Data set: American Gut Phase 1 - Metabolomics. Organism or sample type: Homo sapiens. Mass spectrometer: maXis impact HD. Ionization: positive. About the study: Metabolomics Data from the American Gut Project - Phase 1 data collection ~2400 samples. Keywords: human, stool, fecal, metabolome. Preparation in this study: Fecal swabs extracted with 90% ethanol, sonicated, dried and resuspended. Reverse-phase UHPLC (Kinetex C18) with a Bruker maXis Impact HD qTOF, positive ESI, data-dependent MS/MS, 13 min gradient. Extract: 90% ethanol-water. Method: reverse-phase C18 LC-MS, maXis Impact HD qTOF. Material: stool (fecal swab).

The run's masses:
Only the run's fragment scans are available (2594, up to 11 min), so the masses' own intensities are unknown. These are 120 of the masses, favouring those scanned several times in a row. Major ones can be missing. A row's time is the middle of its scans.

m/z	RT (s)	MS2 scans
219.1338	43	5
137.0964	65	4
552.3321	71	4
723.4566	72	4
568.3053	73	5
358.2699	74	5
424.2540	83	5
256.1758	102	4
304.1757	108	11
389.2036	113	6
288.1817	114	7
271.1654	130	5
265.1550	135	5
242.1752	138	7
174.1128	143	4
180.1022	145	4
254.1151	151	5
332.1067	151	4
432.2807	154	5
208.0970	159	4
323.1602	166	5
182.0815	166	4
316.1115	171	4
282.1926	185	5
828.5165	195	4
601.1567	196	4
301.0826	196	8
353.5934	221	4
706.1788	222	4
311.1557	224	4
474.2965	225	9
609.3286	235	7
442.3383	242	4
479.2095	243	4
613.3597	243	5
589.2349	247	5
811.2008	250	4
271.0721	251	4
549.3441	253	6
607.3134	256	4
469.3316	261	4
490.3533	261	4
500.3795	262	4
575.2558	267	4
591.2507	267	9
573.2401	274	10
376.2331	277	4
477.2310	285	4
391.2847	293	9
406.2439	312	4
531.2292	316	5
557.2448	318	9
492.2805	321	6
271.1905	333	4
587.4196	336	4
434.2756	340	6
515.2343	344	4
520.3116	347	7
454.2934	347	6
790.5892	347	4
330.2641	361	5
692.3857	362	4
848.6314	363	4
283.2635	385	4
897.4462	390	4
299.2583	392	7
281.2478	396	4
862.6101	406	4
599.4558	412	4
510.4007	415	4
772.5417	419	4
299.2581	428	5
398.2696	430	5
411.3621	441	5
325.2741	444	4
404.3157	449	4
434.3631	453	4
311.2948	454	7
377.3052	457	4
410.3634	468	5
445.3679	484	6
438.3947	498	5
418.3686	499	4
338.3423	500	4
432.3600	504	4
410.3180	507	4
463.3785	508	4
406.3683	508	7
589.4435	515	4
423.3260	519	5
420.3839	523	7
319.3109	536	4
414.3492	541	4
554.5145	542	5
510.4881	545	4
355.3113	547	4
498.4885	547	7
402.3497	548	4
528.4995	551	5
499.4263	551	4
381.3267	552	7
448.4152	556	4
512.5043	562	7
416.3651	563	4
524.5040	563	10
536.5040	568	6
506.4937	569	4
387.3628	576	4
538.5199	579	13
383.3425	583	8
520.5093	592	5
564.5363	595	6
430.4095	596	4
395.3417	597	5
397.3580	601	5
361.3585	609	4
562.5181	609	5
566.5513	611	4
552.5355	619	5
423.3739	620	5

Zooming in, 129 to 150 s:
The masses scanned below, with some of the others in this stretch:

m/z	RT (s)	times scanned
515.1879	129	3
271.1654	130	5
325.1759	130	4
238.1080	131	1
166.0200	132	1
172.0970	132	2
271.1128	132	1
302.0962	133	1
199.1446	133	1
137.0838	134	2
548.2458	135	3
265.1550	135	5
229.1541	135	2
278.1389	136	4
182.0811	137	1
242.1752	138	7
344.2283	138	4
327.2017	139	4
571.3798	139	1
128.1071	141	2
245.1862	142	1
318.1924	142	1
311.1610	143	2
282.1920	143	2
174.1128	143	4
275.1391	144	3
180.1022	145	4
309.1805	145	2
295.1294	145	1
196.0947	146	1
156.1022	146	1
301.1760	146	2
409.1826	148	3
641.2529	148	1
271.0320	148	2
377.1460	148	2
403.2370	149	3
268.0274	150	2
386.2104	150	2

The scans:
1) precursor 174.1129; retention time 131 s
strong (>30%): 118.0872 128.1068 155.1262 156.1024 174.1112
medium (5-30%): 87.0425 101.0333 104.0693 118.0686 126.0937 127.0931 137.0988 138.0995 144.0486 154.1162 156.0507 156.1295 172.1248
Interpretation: Losses from the precursor: H2O to 156.1024, CH2O2 to 128.1068. Small ions: 156.1024 C8H14NO2+, 128.1068 C7H14NO+. Formula: undetermined. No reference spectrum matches.

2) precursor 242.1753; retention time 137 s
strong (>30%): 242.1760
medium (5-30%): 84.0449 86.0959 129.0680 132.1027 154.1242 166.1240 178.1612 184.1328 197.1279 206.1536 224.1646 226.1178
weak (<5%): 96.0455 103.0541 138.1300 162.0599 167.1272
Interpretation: Losses from the precursor: H2O to 224.1646, 2 H2O to 206.1536. Ion formula probably C13H24NO3+.

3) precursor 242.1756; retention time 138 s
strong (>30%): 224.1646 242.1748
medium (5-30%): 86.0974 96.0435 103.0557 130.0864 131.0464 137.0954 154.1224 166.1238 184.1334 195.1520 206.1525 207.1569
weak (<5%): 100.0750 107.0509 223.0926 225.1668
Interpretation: Losses from the precursor: H2O to 224.1646. Ion formula probably C13H24NO3+.

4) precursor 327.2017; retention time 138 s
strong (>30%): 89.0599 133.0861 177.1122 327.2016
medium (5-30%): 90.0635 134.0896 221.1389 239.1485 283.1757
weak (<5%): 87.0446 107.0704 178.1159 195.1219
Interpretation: Composition C14H31O8+; not identified further. Class: Organooxygen compounds.

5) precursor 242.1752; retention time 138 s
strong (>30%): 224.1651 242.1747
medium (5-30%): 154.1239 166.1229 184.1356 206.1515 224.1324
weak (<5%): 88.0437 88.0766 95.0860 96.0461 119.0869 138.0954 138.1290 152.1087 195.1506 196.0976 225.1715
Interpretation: Composition C13H24NO3+; not identified further.

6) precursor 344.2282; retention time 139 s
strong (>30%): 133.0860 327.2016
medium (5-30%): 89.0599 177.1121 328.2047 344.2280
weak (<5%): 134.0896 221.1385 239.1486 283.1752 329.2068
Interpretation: C14H30O8, seen as [M+NH4]+; assigned to heptaethylene glycol, OCCOCCOCCOCCOCCOCCOCCO.
Chance of each structure for C14H30O8 [M+NH4]+:
  heptaethylene glycol, OCCOCCOCCOCCOCCOCCOCCO (0.97)
  something else (0.03)

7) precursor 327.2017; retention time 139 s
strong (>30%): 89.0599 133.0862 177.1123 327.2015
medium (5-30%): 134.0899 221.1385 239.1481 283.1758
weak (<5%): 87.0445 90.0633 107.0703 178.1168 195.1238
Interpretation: Elutes with scan 6, and the two masses fit one molecule, C14H30O8, as [M+NH4]+ there and [M+H]+ here. The ion is then C14H31O8+.

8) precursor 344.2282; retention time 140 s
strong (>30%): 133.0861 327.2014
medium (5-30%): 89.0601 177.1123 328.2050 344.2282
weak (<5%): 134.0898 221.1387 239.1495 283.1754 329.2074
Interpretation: C14H30O8, seen as [M+NH4]+; assigned to heptaethylene glycol, OCCOCCOCCOCCOCCOCCOCCO.
Chance of each structure for C14H30O8 [M+NH4]+:
  heptaethylene glycol, OCCOCCOCCOCCOCCOCCOCCO (0.97)
  something else (0.03)

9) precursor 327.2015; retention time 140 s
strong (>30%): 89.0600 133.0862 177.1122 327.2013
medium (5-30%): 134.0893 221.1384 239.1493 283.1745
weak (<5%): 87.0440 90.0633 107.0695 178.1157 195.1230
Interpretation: Appears at about the same time as scan 6, and the two masses fit one molecule, C14H30O8, as [M+NH4]+ there and [M+H]+ here. So this ion is probably C14H31O8+.

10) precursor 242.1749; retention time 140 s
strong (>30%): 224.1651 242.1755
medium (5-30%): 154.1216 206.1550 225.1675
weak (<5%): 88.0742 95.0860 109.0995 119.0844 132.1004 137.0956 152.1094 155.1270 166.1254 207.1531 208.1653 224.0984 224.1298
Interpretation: Losses from the precursor: H2O to 224.1651, 2 H2O to 206.1550. Composition C13H24NO3+; not identified further. A better scan would help confirm this.

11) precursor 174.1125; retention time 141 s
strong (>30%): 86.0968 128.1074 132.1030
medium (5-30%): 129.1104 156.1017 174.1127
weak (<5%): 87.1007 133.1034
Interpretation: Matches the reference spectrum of N-acetyl-l-leucine. Formula C8H15NO3, ion [M+H]+, structure CC(=O)NC(CC(C)C)C(=O)O. Isomers are not excluded.

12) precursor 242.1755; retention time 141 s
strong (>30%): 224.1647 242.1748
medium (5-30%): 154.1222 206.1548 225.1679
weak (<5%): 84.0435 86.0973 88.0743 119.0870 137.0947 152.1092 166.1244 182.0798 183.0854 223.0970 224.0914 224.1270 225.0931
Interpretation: Losses from the precursor: H2O to 224.1647, 2 H2O to 206.1548. Composition C13H24NO3+; not identified further. A better scan would help confirm this.

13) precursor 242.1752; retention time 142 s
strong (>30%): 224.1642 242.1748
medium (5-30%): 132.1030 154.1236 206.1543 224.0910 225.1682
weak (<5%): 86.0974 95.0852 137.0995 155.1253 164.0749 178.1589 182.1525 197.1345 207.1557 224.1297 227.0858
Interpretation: Losses from the precursor: H2O to 224.1642, 2 H2O to 206.1543. Composition C13H24NO3+; not identified further. A better scan would help confirm this.

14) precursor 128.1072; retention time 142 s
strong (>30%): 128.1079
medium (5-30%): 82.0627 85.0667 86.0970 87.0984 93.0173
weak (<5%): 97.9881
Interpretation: Losses from the precursor: C2H2O to 86.0970. Likely formula C7H13NO ([M+H]+, ion C7H14NO+).

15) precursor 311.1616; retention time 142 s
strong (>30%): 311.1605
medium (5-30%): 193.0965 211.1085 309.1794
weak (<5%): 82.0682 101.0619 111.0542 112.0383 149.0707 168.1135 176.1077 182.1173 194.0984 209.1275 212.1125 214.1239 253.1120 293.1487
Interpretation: Small ions: 149.0707 C8H9N2O+. Formula: undetermined. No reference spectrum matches.

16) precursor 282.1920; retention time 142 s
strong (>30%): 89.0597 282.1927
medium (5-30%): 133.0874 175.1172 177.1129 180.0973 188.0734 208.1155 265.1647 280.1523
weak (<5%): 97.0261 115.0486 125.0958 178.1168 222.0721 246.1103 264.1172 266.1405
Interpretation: Losses from the precursor: NH3 to 265.1647. Ion formula probably C12H28NO6+. A better scan would help confirm this.

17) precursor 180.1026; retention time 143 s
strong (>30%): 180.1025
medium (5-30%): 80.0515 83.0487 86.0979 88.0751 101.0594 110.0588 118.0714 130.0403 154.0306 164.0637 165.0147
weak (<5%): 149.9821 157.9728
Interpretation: Composition C10H14NO2+; not identified further. A better scan would help confirm this.

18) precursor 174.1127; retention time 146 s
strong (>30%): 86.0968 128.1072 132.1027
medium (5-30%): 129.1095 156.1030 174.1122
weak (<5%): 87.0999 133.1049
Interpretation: N-acetyl-l-leucine, C8H15NO3, [M+H]+, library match (level 2). SMILES CC(=O)NC(CC(C)C)C(=O)O Isomers are not excluded.

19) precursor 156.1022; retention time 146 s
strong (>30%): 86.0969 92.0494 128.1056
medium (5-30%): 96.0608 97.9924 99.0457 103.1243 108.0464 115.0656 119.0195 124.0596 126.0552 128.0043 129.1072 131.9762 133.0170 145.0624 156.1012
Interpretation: Comes out with scan 11, and together they fit one molecule, C8H15NO3, as [M+H]+ there and [M+H-H2O]+ here. So this ion is probably C8H14NO2+.

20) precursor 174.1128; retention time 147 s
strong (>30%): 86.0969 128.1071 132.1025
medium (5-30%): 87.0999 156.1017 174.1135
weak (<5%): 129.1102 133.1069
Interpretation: Neutral formula C8H15NO3 ([M+H]+); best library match N-acetyl-l-leucine, SMILES CC(=O)NC(CC(C)C)C(=O)O. A positional isomer or stereoisomer could give the same spectrum.

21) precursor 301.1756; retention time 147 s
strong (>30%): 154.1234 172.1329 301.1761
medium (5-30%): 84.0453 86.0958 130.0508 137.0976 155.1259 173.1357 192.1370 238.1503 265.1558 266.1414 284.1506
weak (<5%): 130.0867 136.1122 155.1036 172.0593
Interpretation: Likely formula C14H24N2O5 ([M+H]+, ion C14H25N2O5+).
Chance of each structure for C14H24N2O5 [M+H]+:
  NC(CCC(=O)NCC1(CC(=O)O)CCCCC1)C(=O)O (in silico) (0.22)
  something else (0.78)

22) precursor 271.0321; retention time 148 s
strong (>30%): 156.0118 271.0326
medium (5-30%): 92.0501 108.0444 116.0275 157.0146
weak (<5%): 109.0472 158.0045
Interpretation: sulfamethizole, C9H10N4O2S2, [M+H]+, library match (level 2). SMILES Cc1nnc(NS(=O)(=O)c2ccc(N)cc2)s1

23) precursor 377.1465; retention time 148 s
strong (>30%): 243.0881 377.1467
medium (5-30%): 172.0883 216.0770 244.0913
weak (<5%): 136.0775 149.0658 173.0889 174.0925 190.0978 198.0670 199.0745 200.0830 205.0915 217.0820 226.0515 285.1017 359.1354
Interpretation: Tentative: Riboflavin (C17H20N4O6, [M+H]+), c1(=O)[nH]c(=O)nc2n(CC(O)C(O)C(O)CO)c3cc(C)c(C)cc3nc1-2, or a close isomer.

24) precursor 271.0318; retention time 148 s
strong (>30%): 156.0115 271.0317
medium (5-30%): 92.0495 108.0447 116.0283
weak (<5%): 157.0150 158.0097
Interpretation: Putatively sulfamethizole (C9H10N4O2S2, [M+H]+): Nc1ccc(S(=O)(=O)Nc2nnc(C)s2)cc1

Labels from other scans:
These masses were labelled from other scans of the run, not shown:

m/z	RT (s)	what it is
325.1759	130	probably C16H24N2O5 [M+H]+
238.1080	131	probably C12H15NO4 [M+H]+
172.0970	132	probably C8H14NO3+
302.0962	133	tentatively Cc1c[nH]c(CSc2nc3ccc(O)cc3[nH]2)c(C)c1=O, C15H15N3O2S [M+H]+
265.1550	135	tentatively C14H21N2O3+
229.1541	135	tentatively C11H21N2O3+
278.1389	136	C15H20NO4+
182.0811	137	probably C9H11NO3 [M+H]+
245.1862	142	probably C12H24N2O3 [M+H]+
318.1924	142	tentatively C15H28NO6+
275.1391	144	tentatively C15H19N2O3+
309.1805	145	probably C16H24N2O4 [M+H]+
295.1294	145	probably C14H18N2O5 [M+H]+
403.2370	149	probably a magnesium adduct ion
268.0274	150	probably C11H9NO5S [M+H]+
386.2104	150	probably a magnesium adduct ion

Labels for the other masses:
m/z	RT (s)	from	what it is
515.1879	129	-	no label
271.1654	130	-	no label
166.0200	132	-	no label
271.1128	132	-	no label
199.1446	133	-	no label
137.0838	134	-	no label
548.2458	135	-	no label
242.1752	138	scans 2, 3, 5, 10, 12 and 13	tentatively C13H24NO3+
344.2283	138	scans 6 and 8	heptaethylene glycol, C14H30O8 [M+NH4]+, usually a lab contaminant
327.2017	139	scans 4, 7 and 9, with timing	probably [M+H]+ of the molecule that gives 344.2283 (heptaethylene glycol), usually a lab contaminant
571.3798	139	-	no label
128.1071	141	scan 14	probably C7H13NO [M+H]+
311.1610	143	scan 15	no label
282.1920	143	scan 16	tentatively C12H28NO6+
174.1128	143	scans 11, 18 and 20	putatively N-acetyl-l-leucine or an isomer, C8H15NO3 [M+H]+
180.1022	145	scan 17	probably C10H14NO2+
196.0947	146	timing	probably [M+Na]+ of the molecule that gives 174.1128 (putatively N-acetyl-l-leucine or an isomer)
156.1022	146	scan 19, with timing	probably [M+H-H2O]+ of the molecule that gives 174.1128 (putatively N-acetyl-l-leucine or an isomer)
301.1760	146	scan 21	probably C14H24N2O5 [M+H]+
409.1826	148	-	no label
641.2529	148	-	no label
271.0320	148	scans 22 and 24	putatively sulfamethizole, C9H10N4O2S2 [M+H]+, often an added standard
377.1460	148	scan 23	tentatively Riboflavin or an isomer, C17H20N4O6 [M+H]+

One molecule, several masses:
- At 138 s, 2 masses probably come from one molecule, heptaethylene glycol (C14H30O8), usually a lab contaminant: 344.2283 [M+NH4]+ and 327.2017 [M+H]+.
- At 143 s, 3 masses probably come from one molecule, putatively N-acetyl-l-leucine or an isomer (C8H15NO3): 174.1128 [M+H]+, 196.0947 [M+Na]+ and 156.1022 [M+H-H2O]+.